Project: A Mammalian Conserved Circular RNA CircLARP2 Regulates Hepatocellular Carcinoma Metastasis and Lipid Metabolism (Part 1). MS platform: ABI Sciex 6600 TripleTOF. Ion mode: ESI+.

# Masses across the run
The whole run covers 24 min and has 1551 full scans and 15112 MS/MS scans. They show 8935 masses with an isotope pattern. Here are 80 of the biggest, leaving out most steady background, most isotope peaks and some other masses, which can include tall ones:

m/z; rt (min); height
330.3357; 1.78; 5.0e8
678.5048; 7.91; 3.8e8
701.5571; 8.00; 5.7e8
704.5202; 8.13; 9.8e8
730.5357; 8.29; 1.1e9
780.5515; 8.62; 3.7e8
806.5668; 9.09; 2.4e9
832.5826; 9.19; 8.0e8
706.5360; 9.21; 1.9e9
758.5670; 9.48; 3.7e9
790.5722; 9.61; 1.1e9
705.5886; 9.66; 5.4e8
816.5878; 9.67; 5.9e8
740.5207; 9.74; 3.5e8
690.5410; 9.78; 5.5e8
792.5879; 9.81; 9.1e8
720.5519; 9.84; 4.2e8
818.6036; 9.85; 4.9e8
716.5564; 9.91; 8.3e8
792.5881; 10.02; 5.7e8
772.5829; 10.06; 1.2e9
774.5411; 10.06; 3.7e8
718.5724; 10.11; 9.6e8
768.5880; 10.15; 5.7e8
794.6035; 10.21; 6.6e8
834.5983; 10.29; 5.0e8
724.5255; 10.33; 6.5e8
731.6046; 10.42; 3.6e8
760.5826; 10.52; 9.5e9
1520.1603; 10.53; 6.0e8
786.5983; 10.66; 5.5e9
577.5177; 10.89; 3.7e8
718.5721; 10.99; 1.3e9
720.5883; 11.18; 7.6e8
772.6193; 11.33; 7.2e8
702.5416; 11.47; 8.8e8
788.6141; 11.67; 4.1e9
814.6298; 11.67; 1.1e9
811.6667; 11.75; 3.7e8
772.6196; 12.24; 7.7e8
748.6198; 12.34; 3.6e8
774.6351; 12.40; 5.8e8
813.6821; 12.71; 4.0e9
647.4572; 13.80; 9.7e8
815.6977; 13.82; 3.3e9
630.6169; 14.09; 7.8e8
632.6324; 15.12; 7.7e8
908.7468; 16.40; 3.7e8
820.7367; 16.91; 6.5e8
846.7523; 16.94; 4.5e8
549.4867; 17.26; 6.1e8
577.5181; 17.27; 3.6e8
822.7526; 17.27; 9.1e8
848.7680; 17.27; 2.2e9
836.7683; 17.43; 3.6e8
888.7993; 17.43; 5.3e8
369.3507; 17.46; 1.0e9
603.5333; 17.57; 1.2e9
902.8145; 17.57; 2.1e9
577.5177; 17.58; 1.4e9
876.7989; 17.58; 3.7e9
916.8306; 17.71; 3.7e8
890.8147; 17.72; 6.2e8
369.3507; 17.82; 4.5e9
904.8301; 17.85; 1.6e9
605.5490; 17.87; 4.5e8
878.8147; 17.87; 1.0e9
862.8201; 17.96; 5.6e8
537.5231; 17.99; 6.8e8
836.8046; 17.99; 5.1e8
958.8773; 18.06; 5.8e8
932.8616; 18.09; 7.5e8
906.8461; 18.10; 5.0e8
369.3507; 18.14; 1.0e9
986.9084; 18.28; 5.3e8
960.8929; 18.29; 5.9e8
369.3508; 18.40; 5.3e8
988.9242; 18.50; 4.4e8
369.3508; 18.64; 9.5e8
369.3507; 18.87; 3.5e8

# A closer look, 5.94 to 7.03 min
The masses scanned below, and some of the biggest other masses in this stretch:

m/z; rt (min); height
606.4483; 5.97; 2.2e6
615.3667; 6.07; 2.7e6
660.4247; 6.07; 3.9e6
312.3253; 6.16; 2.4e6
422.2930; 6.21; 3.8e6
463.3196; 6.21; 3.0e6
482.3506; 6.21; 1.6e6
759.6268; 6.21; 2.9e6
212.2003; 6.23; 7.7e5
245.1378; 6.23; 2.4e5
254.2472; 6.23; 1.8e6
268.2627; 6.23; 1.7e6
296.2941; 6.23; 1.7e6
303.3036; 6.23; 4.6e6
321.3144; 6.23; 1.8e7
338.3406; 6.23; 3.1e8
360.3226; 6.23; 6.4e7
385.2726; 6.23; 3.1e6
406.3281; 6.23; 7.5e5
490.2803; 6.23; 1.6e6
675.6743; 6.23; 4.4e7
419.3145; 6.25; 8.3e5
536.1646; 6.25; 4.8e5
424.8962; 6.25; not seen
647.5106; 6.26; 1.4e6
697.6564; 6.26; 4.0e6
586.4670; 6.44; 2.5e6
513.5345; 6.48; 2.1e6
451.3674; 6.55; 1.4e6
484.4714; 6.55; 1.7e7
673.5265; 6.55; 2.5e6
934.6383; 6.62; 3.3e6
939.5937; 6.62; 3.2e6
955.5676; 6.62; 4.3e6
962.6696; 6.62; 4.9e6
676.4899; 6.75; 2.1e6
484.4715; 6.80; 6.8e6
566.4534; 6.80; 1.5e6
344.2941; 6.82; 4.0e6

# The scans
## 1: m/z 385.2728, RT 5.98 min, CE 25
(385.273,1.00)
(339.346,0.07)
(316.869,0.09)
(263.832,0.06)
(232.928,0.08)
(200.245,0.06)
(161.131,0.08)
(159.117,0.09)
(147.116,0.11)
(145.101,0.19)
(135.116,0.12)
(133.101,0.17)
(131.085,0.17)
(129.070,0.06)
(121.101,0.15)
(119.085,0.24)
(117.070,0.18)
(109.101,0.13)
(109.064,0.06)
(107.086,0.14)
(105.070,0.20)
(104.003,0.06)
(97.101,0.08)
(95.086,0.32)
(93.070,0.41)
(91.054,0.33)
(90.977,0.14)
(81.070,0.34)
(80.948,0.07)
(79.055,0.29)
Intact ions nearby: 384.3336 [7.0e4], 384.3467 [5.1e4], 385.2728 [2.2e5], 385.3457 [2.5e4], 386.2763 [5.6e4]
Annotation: Ion formula C25H37O3+; adduct and structure open. (p = 1.00)

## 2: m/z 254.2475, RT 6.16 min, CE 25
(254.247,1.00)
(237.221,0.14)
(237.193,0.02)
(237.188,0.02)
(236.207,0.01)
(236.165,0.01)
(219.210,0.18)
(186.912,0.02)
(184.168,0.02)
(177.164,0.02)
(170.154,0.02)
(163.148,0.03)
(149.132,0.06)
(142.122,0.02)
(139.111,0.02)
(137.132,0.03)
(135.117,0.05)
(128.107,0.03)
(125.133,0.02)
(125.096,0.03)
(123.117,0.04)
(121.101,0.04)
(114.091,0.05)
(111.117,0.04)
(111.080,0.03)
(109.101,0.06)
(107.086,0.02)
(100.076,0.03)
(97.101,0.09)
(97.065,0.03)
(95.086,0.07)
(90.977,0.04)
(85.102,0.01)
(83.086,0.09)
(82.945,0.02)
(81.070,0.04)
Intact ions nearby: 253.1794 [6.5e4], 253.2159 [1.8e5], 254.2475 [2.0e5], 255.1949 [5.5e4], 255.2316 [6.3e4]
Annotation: Losses from the precursor: NH3 to 237.221, H2O + NH3 to 219.210. Fragments: 237.221 C16H29O+, 219.210 C16H27+, 97.101 C7H13+. Ion formula C16H32NO+; adduct and structure open. (p = 0.97)

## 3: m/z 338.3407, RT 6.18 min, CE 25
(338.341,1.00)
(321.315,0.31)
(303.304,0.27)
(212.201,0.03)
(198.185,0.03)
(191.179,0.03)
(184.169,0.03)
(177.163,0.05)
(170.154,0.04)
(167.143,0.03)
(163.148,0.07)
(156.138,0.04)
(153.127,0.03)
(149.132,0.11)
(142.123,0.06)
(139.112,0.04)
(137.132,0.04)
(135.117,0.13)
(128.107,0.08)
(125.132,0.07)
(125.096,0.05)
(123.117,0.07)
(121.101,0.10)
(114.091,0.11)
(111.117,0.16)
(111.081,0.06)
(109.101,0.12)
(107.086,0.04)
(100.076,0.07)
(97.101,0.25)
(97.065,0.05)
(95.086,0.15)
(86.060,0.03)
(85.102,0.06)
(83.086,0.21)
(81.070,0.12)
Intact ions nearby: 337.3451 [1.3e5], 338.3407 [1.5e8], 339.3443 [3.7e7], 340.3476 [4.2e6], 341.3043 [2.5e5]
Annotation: Assigned ions: 321.315 C22H41O+, 303.304 C22H39+, 97.101 C7H13+, 83.086 C6H11+. Ion formula C22H44NO+; adduct and structure open. (p = 1.00) Class: Fatty Acyls. May be an in-source fragment.

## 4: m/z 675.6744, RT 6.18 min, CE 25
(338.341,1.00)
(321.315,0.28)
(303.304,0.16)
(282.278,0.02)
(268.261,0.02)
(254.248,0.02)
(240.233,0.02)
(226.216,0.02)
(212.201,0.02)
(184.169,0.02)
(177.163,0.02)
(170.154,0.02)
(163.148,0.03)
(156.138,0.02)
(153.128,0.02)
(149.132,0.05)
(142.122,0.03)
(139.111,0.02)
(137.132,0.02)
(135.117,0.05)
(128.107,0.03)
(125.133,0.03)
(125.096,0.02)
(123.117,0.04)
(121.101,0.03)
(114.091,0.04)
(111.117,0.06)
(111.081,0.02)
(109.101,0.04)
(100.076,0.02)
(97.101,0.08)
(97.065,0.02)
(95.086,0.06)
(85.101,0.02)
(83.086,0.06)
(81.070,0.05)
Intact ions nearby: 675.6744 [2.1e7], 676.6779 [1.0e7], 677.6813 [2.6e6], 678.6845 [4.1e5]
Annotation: Appears at about the same time as scan 3, and the two masses fit one molecule, C22H43NO, as [M+H]+ there and [2M+H]+ here. The ion is then C44H87N2O2+.

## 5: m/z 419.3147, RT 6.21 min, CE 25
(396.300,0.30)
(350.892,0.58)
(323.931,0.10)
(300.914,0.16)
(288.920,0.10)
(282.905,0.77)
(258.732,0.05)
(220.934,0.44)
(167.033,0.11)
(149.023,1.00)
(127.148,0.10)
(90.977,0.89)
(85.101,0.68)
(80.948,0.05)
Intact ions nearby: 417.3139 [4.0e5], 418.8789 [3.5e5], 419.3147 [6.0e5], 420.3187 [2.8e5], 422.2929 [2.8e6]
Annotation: Fragment formulas: 149.023 C8H5O3+, 85.101 C6H13+. Likely formula C26H42O4 ([M+H]+, ion C26H43O4+). Some main peaks are unassigned, so the spectrum may be mixed.

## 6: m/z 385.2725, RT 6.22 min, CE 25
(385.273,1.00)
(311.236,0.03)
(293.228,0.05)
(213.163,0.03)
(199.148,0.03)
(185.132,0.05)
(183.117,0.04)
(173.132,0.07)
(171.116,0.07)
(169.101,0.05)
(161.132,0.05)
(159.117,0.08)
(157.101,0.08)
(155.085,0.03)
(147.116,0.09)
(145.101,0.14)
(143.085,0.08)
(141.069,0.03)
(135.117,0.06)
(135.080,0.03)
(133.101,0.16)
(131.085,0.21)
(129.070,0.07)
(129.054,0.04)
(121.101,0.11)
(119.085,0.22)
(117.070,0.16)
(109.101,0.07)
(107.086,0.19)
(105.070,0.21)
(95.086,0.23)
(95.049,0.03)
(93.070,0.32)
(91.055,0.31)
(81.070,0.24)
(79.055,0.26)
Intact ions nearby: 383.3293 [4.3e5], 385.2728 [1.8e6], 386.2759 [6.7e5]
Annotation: Assigned product ions: 93.070 C7H9+, 91.055 C7H7+, 79.055 C6H7+. Ion formula C25H37O3+; adduct and structure open. (p = 1.00)

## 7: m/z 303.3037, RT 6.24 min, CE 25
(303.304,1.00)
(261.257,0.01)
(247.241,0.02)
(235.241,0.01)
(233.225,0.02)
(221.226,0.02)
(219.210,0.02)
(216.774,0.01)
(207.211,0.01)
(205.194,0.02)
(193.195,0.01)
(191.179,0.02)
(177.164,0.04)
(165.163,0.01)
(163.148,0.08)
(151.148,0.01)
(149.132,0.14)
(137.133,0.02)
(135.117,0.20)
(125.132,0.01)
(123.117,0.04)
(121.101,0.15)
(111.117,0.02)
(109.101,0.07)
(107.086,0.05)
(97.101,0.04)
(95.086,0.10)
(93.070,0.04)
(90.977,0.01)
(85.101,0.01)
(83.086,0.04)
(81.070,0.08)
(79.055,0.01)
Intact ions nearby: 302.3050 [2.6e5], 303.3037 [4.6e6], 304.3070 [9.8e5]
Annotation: Appears at about the same time as scan 3, whose fragments include this mass, so it may be a piece formed before the scan. Without that clue: Assigned product ions: 135.117 C10H15+, 121.101 C9H13+. Ion formula C22H39+; adduct and structure open. May be an in-source fragment. (p = 1.00)

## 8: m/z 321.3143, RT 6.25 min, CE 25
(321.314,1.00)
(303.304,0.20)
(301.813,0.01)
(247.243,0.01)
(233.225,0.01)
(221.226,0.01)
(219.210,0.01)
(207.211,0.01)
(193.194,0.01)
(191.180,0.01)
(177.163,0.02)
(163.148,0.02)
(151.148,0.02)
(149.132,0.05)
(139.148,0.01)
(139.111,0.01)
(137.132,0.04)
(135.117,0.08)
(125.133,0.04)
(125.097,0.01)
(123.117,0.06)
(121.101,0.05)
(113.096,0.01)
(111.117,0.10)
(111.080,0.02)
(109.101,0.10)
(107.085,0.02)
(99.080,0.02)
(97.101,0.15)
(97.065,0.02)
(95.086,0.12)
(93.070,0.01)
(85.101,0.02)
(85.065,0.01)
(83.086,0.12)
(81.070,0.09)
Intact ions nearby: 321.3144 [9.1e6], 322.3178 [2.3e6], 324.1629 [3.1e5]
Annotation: Elutes with scan 3, and the two masses fit one molecule, C22H43NO, as [M+H]+ there and [M+H-NH3]+ here. The ion is then C22H41O+.

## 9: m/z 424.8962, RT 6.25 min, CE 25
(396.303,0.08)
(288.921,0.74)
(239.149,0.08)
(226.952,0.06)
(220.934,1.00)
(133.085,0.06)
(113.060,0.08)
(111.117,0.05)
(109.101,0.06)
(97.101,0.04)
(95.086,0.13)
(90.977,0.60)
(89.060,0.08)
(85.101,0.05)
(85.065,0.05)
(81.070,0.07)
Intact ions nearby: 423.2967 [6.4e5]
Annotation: Fragments with one fitting formula: 113.060 C6H9O2+, 109.101 C8H13+, 95.086 C7H11+, 89.060 C4H9O2+, 81.070 C6H9+. Formula: undetermined. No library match.

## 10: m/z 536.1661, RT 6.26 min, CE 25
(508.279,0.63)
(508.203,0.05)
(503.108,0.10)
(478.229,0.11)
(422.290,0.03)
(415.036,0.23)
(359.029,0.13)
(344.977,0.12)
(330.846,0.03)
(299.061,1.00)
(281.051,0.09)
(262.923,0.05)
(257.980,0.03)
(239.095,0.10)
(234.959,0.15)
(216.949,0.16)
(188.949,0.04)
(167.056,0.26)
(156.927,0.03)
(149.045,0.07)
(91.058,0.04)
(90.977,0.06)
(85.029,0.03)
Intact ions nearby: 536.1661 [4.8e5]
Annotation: Likely siloxane background ion. (p = 0.95)

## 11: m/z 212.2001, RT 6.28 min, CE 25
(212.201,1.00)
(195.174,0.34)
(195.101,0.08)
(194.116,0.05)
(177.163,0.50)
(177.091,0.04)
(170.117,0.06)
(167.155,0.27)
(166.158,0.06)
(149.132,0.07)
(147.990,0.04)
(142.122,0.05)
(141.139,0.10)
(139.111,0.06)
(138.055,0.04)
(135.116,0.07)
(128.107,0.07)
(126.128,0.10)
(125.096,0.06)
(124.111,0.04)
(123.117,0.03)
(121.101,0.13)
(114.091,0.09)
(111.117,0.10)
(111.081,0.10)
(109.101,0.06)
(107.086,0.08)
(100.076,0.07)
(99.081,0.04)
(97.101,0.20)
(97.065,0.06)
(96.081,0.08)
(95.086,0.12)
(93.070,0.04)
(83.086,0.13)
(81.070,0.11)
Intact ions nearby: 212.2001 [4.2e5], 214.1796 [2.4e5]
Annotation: Fragment formulas: 195.174 C13H23O+, 177.163 C13H21+, 97.101 C7H13+, 83.086 C6H11+. Ion formula C13H26NO+; adduct and structure open. (p = 0.99)

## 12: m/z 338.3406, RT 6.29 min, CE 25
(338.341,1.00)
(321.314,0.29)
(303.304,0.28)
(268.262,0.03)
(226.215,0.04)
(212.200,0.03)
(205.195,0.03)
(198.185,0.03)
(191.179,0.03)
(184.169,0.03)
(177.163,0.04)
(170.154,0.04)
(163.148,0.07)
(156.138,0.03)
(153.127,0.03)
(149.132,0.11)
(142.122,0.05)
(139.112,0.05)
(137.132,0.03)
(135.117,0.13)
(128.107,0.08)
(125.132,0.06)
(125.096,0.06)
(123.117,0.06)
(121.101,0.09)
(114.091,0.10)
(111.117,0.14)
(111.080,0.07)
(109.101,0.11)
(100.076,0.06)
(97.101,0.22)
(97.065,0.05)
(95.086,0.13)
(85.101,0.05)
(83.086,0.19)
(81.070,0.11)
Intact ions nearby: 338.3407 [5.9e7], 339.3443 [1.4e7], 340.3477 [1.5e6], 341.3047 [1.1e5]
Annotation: Losses from the precursor: NH3 to 321.314, H2O + NH3 to 303.304. Ion formula C22H44NO+; adduct and structure open. May be an in-source fragment. (p = 1.00)

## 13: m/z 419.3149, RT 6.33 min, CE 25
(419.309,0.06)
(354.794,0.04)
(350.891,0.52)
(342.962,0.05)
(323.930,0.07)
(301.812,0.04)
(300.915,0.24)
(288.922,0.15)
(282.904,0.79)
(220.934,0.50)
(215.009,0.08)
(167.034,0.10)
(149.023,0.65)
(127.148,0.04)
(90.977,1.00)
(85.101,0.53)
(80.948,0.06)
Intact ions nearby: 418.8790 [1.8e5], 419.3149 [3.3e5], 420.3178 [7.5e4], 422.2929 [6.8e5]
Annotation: Fragments: 167.034 C8H7O4+, 149.023 C8H5O3+, 85.101 C6H13+. Ion formula C26H43O4+; adduct and structure open. Some main peaks are unassigned, so the spectrum may be mixed.

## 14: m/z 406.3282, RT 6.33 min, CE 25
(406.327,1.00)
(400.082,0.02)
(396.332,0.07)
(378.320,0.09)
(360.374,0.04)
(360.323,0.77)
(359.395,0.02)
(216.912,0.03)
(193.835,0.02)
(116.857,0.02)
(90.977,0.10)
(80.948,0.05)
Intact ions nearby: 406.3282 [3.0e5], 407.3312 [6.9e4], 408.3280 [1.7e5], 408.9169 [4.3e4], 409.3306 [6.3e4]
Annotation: Losses from the precursor: CH2O2 to 360.323. Candidate ion formulas, none certain: C20H44N3O5+, score 0.10. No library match.

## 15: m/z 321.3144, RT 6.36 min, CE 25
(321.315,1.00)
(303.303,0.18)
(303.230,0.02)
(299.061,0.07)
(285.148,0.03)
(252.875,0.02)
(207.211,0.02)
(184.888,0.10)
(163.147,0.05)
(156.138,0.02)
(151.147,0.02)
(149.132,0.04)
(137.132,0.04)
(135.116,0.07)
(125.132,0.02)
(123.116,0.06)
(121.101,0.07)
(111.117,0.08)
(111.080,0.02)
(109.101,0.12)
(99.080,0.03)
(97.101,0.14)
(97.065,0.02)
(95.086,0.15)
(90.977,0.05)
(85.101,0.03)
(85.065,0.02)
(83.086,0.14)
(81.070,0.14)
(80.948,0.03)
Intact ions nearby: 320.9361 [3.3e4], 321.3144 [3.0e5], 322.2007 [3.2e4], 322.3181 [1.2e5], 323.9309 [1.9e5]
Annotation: Appears at about the same time as scan 3, and together they fit one molecule, C22H43NO, as [M+H]+ there and [M+H-NH3]+ here. So this ion is probably C22H41O+.

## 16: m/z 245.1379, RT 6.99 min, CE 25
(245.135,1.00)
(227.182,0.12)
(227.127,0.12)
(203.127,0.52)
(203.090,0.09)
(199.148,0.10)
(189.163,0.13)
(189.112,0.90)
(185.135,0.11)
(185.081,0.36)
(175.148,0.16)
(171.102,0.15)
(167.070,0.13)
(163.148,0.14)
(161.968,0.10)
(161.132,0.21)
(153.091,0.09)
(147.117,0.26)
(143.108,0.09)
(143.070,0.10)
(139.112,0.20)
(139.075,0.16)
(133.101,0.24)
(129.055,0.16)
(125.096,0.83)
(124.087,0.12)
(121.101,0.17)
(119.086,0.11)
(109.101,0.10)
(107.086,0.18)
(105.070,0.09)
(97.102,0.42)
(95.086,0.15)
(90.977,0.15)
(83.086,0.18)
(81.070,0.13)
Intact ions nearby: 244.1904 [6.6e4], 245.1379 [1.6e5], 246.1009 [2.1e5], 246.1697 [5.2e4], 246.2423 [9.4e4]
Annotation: Losses from the precursor: H2O to 227.127, C6H10O5 to 83.086. Fragments with one fitting formula: 139.112 C9H15O+, 133.101 C10H13+, 125.096 C8H13O+, 107.086 C8H11+, 97.102 C7H13+. Formula: undetermined. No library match.

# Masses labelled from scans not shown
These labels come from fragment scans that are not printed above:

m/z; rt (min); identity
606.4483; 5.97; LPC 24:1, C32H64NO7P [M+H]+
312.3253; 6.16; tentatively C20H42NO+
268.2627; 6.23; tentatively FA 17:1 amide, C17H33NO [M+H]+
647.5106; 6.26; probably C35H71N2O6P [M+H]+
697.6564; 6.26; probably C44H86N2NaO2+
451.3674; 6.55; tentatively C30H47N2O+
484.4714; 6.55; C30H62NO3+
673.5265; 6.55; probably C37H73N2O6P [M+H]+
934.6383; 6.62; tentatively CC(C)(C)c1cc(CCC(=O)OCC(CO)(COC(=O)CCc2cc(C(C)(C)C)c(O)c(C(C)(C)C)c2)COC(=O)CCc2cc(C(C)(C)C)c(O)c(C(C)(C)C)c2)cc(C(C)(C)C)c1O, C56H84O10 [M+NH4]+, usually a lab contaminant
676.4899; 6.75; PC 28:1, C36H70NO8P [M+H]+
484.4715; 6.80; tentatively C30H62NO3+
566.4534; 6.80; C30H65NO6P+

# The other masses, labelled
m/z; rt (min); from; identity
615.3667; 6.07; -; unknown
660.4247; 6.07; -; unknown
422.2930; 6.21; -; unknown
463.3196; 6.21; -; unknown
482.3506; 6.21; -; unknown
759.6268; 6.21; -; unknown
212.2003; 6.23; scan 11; C13H26NO+
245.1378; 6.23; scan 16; unknown
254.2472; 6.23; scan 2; C16H32NO+
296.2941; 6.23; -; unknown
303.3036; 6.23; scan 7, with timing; C22H39+, probably an in-source fragment of the molecule that gives 338.3406 (C22H43NO)
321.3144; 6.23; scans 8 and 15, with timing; probably [M+H-NH3]+ of the molecule that gives 338.3406 (C22H43NO)
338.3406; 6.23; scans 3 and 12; C22H44NO+, which with 360.3226, 675.6743, 321.3144 and 303.3036 fits [M+H]+ of C22H43NO
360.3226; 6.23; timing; probably [M+Na]+ of the molecule that gives 338.3406 (C22H43NO)
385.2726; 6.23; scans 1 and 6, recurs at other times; C25H37O3+ (perhaps background, or a peak's tail)
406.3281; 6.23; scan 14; unknown
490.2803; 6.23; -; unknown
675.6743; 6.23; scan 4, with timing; probably [2M+H]+ of the molecule that gives 338.3406 (C22H43NO)
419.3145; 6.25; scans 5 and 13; probably C26H42O4 [M+H]+ (the spectrum may be mixed)
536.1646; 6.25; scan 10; probably a siloxane background ion
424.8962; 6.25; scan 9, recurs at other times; unknown (perhaps background, or a peak's tail)
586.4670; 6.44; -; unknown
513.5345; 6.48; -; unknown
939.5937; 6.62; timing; probably [M+Na]+ of the molecule that gives 934.6383 (C56H84O10), usually a lab contaminant
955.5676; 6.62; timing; probably [M+K]+ of the molecule that gives 934.6383 (C56H84O10), usually a lab contaminant
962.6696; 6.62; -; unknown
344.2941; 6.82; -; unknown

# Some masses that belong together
- At 6.23 min, 5 masses probably come from one molecule, C22H43NO: 338.3406 [M+H]+, 360.3226 [M+Na]+, 675.6743 [2M+H]+, 321.3144 [M+H-NH3]+ and 303.3036 fragment.
- At 6.62 min, 3 masses probably come from one molecule, tentatively CC(C)(C)c1cc(CCC(=O)OCC(CO)(COC(=O)CCc2cc(C(C)(C)C)c(O)c(C(C)(C)C)c2)COC(=O)CCc2cc(C(C)(C)C)c(O)c(C(C)(C)C)c2)cc(C(C)(C)C)c1O (C56H84O10), usually a lab contaminant: 934.6383 [M+NH4]+, 939.5937 [M+Na]+ and 955.5676 [M+K]+.